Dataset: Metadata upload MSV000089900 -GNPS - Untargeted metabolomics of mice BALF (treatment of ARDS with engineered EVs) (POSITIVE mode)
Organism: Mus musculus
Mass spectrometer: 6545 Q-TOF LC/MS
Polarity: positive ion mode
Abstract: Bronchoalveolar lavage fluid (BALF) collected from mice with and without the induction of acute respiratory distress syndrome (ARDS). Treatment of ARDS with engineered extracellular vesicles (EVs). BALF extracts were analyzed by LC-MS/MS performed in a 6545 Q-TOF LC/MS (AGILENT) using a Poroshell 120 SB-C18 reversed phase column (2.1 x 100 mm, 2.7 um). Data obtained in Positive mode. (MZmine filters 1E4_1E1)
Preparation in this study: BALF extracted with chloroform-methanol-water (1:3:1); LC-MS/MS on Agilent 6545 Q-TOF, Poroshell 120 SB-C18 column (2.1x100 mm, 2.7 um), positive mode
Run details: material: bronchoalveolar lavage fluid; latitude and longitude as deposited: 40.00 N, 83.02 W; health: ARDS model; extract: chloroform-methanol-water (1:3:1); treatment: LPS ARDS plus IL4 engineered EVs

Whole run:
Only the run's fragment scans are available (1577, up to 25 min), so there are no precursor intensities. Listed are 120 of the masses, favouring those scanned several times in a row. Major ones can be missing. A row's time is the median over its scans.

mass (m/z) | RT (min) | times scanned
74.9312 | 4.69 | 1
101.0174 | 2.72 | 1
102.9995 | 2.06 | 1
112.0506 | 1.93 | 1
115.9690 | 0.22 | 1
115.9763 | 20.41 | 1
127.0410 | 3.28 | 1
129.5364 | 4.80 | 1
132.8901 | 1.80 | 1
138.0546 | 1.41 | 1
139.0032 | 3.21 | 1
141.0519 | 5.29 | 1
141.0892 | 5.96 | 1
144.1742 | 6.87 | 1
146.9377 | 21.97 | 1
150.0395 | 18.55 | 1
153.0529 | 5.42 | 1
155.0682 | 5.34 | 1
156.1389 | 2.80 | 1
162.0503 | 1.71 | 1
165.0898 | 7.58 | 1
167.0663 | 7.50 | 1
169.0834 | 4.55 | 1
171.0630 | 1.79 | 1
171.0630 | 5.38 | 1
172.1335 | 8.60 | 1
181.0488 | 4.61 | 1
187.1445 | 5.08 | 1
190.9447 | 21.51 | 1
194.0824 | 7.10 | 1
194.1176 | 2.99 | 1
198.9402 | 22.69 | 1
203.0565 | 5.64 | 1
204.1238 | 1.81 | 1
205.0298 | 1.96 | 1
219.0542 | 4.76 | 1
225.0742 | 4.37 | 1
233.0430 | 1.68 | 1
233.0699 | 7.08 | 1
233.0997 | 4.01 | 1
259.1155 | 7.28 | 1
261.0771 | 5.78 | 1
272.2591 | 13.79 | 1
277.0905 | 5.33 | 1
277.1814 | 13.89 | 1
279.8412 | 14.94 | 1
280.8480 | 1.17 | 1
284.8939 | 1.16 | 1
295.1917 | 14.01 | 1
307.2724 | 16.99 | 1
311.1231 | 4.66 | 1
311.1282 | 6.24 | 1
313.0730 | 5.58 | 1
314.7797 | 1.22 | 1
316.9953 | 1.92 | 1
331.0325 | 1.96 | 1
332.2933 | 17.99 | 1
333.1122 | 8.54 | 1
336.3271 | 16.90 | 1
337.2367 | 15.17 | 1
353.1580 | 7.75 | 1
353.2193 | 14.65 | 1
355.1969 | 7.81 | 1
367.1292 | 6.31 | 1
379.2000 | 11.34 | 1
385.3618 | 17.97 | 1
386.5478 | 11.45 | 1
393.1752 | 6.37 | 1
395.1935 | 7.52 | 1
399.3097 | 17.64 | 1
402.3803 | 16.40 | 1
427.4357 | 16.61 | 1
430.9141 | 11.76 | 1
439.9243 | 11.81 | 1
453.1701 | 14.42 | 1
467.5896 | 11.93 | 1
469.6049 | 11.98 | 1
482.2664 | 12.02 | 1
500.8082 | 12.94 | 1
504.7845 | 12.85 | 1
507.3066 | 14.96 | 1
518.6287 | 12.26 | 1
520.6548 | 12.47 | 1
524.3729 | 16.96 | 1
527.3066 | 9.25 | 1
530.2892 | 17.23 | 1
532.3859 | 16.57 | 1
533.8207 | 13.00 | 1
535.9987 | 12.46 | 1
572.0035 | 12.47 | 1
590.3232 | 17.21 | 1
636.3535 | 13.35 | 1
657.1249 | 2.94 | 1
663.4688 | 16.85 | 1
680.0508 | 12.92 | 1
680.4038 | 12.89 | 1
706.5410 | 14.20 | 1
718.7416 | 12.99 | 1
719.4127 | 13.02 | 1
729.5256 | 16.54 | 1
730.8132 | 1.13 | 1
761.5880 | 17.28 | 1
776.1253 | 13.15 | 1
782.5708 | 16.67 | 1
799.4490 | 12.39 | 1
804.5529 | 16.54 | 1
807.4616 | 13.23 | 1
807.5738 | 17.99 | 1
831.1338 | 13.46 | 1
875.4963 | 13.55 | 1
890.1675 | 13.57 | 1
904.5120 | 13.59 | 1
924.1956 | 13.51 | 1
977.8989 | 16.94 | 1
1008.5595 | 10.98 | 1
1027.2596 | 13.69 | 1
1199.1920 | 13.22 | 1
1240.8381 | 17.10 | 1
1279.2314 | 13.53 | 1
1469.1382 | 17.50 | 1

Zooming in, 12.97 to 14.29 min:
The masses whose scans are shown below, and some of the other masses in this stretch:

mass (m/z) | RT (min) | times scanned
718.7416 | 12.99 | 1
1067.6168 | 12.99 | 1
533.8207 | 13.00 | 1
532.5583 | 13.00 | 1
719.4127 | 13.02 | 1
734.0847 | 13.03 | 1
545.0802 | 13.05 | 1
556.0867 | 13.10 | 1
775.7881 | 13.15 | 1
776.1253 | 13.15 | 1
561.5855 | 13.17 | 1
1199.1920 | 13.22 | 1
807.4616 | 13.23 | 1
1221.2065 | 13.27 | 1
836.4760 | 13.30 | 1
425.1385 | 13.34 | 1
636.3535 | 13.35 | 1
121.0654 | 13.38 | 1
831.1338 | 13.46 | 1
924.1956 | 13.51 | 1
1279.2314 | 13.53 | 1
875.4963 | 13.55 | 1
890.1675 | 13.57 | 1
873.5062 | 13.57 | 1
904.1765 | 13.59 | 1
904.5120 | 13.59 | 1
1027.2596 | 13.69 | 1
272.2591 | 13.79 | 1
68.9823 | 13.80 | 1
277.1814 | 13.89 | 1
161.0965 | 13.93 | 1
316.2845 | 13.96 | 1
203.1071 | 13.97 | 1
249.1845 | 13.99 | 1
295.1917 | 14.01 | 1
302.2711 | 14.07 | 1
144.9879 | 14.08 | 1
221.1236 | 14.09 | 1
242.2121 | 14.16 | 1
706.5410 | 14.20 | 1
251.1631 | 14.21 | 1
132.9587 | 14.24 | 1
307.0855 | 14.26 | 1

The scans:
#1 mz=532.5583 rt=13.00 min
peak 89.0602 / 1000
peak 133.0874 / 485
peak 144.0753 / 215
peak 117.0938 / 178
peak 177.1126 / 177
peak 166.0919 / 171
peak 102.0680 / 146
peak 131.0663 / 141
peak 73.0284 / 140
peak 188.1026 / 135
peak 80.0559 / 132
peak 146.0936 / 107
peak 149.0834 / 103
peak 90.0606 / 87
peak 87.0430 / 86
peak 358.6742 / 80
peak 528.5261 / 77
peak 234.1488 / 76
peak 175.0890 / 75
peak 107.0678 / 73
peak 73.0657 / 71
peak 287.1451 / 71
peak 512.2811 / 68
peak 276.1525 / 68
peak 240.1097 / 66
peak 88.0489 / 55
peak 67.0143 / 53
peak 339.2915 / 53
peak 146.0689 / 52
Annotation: Unknown.

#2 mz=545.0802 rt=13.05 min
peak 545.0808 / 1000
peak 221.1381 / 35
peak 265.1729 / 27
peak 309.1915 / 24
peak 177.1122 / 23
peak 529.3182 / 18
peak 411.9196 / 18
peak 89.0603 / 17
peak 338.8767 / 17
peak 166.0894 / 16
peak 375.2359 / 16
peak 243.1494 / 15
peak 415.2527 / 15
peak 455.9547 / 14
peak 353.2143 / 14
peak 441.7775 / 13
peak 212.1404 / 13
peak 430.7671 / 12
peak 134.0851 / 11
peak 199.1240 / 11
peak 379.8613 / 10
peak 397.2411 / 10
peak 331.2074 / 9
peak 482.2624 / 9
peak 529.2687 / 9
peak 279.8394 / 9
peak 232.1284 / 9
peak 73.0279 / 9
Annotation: No annotation.

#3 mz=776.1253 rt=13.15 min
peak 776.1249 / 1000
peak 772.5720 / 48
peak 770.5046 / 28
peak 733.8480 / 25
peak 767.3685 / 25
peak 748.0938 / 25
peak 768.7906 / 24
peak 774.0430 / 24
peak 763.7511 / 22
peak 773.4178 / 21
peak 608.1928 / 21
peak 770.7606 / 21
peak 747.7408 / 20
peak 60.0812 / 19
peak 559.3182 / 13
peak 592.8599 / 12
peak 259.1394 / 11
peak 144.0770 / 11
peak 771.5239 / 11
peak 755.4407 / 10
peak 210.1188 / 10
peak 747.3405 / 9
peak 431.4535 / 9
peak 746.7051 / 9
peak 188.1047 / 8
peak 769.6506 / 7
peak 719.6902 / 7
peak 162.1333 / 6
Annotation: Losses from the precursor: C2H4 to 748.0938.

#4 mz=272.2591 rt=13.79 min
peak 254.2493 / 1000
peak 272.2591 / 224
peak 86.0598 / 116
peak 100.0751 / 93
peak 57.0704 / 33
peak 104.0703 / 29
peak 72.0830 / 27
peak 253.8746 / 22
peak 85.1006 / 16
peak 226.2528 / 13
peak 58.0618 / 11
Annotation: Likely formula C16H33NO2 ([M+H]+, ion C16H34NO2+). Estimated probability 0.80.
Possible structures for C16H33NO2 [M+H]+ (probability): CCCCCCCCCCCCN1CCOC(O)C1 (in silico), p=11%; other, p=89%
Annotated peaks: 272.2591 = precursor; 254.2493 = C16H32NO+ loss of H2O; 100.0751 = C5H10NO+; 86.0598 = C4H8NO+

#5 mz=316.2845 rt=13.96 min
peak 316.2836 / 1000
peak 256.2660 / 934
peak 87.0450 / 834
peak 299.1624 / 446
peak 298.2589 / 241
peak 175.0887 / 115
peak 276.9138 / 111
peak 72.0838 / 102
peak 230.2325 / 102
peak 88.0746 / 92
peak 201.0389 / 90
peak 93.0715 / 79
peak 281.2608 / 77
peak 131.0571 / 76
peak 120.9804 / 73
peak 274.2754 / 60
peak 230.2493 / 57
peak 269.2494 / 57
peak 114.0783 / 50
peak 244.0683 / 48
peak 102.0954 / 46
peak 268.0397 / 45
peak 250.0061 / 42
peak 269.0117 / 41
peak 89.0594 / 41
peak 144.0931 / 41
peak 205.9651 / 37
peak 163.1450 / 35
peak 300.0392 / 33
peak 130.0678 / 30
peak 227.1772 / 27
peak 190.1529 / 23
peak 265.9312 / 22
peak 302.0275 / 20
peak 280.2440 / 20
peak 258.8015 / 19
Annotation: Ion formula probably C18H38NO3+. Estimated probability 0.76.
Annotated peaks: 316.2836 = precursor; 274.2754 = C16H36NO2+ loss of C2H2O; 269.2494 = C17H33O2+ loss of CH5NO; 256.2660 = C16H34NO+ loss of C2H4O2; 230.2493 = C14H32NO+ loss of C4H6O2; 93.0715 = C7H9+; 88.0746 = C4H10NO+; 87.0450 = C4H7O2+

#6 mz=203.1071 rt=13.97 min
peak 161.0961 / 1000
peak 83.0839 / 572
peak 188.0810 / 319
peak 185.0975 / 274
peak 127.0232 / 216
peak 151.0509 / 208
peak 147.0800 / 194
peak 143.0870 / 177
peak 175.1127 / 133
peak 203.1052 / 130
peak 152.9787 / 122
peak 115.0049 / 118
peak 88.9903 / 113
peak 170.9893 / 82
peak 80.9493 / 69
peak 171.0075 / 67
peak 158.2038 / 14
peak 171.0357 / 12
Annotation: The ion is C13H15O2+. Estimated probability 0.93.
Annotated peaks: 203.1052 = precursor; 185.0975 = C13H13O+ loss of H2O; 175.1127 = C12H15O+ loss of CO; 161.0961 = C11H13O+ loss of C2H2O; 147.0800 = C10H11O+ loss of C3H4O; 143.0870 = C11H11+ loss of C2H4O2; 83.0839 = C6H11+

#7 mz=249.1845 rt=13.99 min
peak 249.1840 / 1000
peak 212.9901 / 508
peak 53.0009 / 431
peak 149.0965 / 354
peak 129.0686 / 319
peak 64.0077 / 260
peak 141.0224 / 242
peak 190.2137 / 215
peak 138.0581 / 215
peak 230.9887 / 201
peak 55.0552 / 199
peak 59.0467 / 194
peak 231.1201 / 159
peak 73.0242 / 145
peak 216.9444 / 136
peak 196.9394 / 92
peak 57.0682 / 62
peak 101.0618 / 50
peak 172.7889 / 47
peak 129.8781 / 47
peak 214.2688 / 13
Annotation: Unassigned.

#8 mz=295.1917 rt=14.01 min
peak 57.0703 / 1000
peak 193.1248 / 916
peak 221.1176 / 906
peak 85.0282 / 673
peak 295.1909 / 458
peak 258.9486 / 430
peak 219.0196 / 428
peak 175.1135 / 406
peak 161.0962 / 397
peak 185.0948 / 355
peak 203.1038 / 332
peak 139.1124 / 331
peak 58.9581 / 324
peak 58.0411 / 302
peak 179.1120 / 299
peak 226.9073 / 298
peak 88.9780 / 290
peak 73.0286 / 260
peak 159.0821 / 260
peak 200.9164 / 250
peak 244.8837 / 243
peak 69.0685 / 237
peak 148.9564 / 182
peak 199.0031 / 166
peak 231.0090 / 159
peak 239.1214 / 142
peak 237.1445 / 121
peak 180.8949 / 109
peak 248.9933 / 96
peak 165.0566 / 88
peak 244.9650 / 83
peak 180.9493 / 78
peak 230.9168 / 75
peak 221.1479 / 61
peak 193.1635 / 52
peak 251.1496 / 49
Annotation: The ion is C17H27O4+.

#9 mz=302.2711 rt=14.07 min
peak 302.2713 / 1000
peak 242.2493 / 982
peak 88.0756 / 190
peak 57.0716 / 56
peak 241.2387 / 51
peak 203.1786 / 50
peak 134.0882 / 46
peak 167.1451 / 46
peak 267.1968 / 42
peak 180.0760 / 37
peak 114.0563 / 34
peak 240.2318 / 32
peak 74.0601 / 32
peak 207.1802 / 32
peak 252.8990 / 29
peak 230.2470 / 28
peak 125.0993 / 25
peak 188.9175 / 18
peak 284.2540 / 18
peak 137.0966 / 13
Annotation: [M+H]+ of C17H35NO3; a weak lead is 3-[dodecyl(2-hydroxyethyl)amino]propanoic acid, CCCCCCCCCCCCN(CCO)CCC(=O)O or something close to it. Estimated probability 0.65.
Annotated peaks: 302.2713 = precursor; 242.2493 = C15H32NO+ loss of C2H4O2; 203.1786 = C15H23+; 88.0756 = C4H10NO+; 57.0716 = C4H9+

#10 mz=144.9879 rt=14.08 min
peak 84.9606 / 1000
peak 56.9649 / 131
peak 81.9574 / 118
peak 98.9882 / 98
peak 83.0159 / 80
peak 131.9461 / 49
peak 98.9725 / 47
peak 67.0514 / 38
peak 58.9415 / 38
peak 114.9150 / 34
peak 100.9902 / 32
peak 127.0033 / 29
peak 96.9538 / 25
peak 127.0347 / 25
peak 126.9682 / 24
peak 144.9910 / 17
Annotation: Likely inorganic or metal-containing ion. Estimated probability 0.80.

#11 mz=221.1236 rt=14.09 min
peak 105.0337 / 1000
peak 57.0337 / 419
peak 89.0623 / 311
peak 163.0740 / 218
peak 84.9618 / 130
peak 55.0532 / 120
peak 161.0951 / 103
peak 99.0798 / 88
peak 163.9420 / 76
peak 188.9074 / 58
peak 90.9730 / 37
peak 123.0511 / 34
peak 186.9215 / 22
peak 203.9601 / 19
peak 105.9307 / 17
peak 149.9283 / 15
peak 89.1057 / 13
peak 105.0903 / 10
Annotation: No confident match or formula.

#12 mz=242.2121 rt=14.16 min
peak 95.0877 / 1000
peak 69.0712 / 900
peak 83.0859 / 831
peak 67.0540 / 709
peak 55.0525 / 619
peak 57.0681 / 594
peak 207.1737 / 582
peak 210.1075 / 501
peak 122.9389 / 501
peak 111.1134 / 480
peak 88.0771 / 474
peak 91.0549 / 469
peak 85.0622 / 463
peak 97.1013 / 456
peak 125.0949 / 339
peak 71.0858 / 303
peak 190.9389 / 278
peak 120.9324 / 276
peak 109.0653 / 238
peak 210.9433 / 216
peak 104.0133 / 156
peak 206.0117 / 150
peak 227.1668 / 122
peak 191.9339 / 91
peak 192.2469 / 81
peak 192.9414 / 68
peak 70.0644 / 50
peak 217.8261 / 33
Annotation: Ion formula probably C14H28NO2+. Estimated probability 0.83.
Annotated peaks: 207.1737 = C14H23O+ loss of H2O + NH3; 125.0949 = C8H13O+; 109.0653 = C7H9O+; 97.1013 = C7H13+; 91.0549 = C7H7+; 88.0771 = C4H10NO+; 83.0859 = C6H11+; 71.0858 = C5H11+; 70.0644 = C4H8N+; 69.0712 = C5H9+; 67.0540 = C5H7+; 57.0681 = C4H9+; 55.0525 = C4H7+

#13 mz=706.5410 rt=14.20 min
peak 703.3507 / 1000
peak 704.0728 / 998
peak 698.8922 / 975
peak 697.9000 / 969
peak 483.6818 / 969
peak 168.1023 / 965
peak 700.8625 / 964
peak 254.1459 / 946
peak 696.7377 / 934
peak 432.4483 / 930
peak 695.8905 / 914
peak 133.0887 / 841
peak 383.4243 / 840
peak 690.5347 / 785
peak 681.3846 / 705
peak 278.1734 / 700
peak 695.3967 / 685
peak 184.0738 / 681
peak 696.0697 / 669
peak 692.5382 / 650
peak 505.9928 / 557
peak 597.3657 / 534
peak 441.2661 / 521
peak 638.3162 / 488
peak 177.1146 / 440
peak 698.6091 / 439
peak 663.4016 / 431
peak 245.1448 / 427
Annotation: Fragments are those of a phosphatidylcholine. Mass fits PC 30:0, C38H76NO8P, as [M+H]+.
Annotated peaks: 441.2661 = C20H42O8P+; 383.4243 = C26H55O+; 278.1734 = C16H24NO3+; 168.1023 = C9H14NO2+

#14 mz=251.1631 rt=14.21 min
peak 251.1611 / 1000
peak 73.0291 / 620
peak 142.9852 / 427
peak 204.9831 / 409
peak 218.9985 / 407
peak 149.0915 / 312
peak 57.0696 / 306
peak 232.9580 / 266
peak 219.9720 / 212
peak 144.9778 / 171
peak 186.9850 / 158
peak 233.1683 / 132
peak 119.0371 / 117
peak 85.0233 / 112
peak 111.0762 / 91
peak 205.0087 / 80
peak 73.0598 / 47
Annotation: No annotation.

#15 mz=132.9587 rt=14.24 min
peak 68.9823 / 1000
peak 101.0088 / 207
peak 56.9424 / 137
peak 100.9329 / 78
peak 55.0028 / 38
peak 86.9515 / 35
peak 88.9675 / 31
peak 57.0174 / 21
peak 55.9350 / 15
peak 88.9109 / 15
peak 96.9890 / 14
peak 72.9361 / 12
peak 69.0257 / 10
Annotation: Likely inorganic or metal-containing ion. Estimated probability 0.80.

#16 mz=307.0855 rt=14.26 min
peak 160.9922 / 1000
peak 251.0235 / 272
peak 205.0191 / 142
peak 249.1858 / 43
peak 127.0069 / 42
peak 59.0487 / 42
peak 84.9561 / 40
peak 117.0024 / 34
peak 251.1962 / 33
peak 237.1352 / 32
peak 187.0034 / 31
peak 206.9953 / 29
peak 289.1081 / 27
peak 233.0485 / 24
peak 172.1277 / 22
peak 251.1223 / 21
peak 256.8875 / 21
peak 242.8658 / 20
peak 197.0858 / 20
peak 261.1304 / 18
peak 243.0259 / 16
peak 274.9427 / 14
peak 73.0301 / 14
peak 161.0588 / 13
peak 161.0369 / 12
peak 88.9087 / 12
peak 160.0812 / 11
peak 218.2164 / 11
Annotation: Losses from the precursor: C4H8 to 251.0235. Ranked ion formulas (unconfirmed): C13H15N4O3S+, score 0.20.

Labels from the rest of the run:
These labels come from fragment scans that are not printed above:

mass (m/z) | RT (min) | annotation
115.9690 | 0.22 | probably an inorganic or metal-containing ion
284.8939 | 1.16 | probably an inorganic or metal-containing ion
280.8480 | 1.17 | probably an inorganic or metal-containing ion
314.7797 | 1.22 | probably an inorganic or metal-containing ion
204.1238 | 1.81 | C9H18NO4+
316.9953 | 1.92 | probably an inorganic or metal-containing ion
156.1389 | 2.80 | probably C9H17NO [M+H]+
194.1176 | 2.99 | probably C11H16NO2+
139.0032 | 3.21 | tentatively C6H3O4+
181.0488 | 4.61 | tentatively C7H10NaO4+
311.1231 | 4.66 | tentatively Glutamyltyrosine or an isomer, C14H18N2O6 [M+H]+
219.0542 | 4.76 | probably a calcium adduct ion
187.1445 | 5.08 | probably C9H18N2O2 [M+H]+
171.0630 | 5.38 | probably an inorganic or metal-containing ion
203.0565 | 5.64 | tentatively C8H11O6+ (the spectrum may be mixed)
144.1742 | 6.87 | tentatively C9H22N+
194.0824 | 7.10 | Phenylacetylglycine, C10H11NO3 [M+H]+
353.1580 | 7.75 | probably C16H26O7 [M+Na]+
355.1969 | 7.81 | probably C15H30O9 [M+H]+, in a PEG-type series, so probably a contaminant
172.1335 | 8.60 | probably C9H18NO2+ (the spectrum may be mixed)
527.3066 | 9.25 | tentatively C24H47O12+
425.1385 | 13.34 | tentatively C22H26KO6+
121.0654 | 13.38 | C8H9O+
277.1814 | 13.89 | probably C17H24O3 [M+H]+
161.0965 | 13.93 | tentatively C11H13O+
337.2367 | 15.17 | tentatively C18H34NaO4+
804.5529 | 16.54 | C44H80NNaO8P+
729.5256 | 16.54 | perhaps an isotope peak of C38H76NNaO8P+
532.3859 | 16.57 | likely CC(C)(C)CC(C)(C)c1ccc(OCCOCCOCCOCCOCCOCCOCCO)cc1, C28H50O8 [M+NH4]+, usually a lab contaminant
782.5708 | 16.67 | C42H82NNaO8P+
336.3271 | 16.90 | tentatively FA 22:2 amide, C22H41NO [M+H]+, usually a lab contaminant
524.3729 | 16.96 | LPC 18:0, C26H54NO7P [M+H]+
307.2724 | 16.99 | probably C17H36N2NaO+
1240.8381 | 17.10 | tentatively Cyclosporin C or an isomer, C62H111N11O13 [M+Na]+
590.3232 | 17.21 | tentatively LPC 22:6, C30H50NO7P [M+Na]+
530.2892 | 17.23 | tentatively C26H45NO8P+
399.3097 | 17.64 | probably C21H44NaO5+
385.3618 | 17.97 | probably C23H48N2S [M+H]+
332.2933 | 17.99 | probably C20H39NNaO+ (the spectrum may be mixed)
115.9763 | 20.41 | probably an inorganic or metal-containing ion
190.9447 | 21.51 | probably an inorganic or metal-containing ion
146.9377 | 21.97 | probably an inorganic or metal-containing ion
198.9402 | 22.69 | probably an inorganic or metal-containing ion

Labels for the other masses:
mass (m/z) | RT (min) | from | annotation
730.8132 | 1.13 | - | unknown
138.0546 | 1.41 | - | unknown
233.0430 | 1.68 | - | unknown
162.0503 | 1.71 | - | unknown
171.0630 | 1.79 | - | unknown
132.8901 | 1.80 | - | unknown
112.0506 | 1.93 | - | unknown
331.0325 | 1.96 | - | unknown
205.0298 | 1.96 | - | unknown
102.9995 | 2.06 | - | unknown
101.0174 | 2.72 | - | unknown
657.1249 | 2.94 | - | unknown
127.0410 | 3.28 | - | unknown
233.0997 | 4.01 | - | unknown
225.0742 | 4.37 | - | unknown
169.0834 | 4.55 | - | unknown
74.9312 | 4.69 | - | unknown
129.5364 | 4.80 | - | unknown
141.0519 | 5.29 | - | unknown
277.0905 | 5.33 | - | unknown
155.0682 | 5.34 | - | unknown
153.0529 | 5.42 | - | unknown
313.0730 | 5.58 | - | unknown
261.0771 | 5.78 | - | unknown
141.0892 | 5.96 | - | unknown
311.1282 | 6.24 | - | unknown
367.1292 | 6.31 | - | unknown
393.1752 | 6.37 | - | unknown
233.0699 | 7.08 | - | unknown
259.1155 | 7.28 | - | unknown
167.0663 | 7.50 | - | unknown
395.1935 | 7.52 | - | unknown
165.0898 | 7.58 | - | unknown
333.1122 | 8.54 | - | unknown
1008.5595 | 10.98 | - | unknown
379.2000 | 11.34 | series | probably an ethoxylated polymer, in a series with steps of C2H4O
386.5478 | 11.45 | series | probably an ethoxylated polymer, in a series with steps of C2H4O
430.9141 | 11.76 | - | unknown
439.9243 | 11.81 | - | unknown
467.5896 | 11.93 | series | probably an ethoxylated polymer, in a series with steps of C2H4O
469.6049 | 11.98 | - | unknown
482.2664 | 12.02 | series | probably an ethoxylated polymer, in a series with steps of C2H4O
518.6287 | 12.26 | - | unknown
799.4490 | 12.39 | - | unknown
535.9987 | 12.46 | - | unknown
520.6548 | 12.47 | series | probably an ethoxylated polymer, in a series with steps of C2H4O
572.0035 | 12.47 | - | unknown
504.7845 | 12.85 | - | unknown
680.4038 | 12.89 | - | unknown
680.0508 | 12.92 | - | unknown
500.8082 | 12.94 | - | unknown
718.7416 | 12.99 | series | probably an ethoxylated polymer, in a series with steps of C2H4O
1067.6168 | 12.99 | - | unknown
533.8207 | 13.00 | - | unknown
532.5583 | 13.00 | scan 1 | unknown
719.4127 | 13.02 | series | probably an ethoxylated polymer, in a series with steps of C2H4O
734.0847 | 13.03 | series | probably an ethoxylated polymer, in a series with steps of C2H4O
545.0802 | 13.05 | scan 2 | unknown
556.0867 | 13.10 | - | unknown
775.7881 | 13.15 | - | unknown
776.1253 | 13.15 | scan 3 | unknown
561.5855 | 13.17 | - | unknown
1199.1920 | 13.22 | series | probably an ethoxylated polymer, in a series with steps of C2H4O
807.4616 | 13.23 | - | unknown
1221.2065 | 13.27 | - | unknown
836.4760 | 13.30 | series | probably an ethoxylated polymer, in a series with steps of C2H4O
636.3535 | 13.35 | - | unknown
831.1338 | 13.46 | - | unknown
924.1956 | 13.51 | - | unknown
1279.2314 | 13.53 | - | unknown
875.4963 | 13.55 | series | probably an ethoxylated polymer, in a series with steps of C2H4O
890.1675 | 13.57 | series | probably an ethoxylated polymer, in a series with steps of C2H4O
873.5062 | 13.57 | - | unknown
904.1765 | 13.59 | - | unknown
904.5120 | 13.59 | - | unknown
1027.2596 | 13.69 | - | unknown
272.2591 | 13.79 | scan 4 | probably C16H33NO2 [M+H]+
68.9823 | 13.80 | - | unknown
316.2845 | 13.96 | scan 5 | tentatively C18H38NO3+
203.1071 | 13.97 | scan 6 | C13H15O2+
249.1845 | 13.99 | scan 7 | unknown
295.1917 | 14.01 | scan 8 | probably C17H27O4+
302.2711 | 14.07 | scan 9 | tentatively 3-[dodecyl(2-hydroxyethyl)amino]propanoic acid or an isomer, C17H35NO3 [M+H]+, usually a lab contaminant
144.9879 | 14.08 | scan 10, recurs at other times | probably an inorganic or metal-containing ion (perhaps background, or a peak's tail)
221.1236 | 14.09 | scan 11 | unknown
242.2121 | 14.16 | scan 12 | tentatively C14H28NO2+
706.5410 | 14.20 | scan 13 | PC 30:0, C38H76NO8P [M+H]+
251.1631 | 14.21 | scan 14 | unknown
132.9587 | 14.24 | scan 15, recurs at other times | probably an inorganic or metal-containing ion (perhaps background, or a peak's tail)
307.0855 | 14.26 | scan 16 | unknown
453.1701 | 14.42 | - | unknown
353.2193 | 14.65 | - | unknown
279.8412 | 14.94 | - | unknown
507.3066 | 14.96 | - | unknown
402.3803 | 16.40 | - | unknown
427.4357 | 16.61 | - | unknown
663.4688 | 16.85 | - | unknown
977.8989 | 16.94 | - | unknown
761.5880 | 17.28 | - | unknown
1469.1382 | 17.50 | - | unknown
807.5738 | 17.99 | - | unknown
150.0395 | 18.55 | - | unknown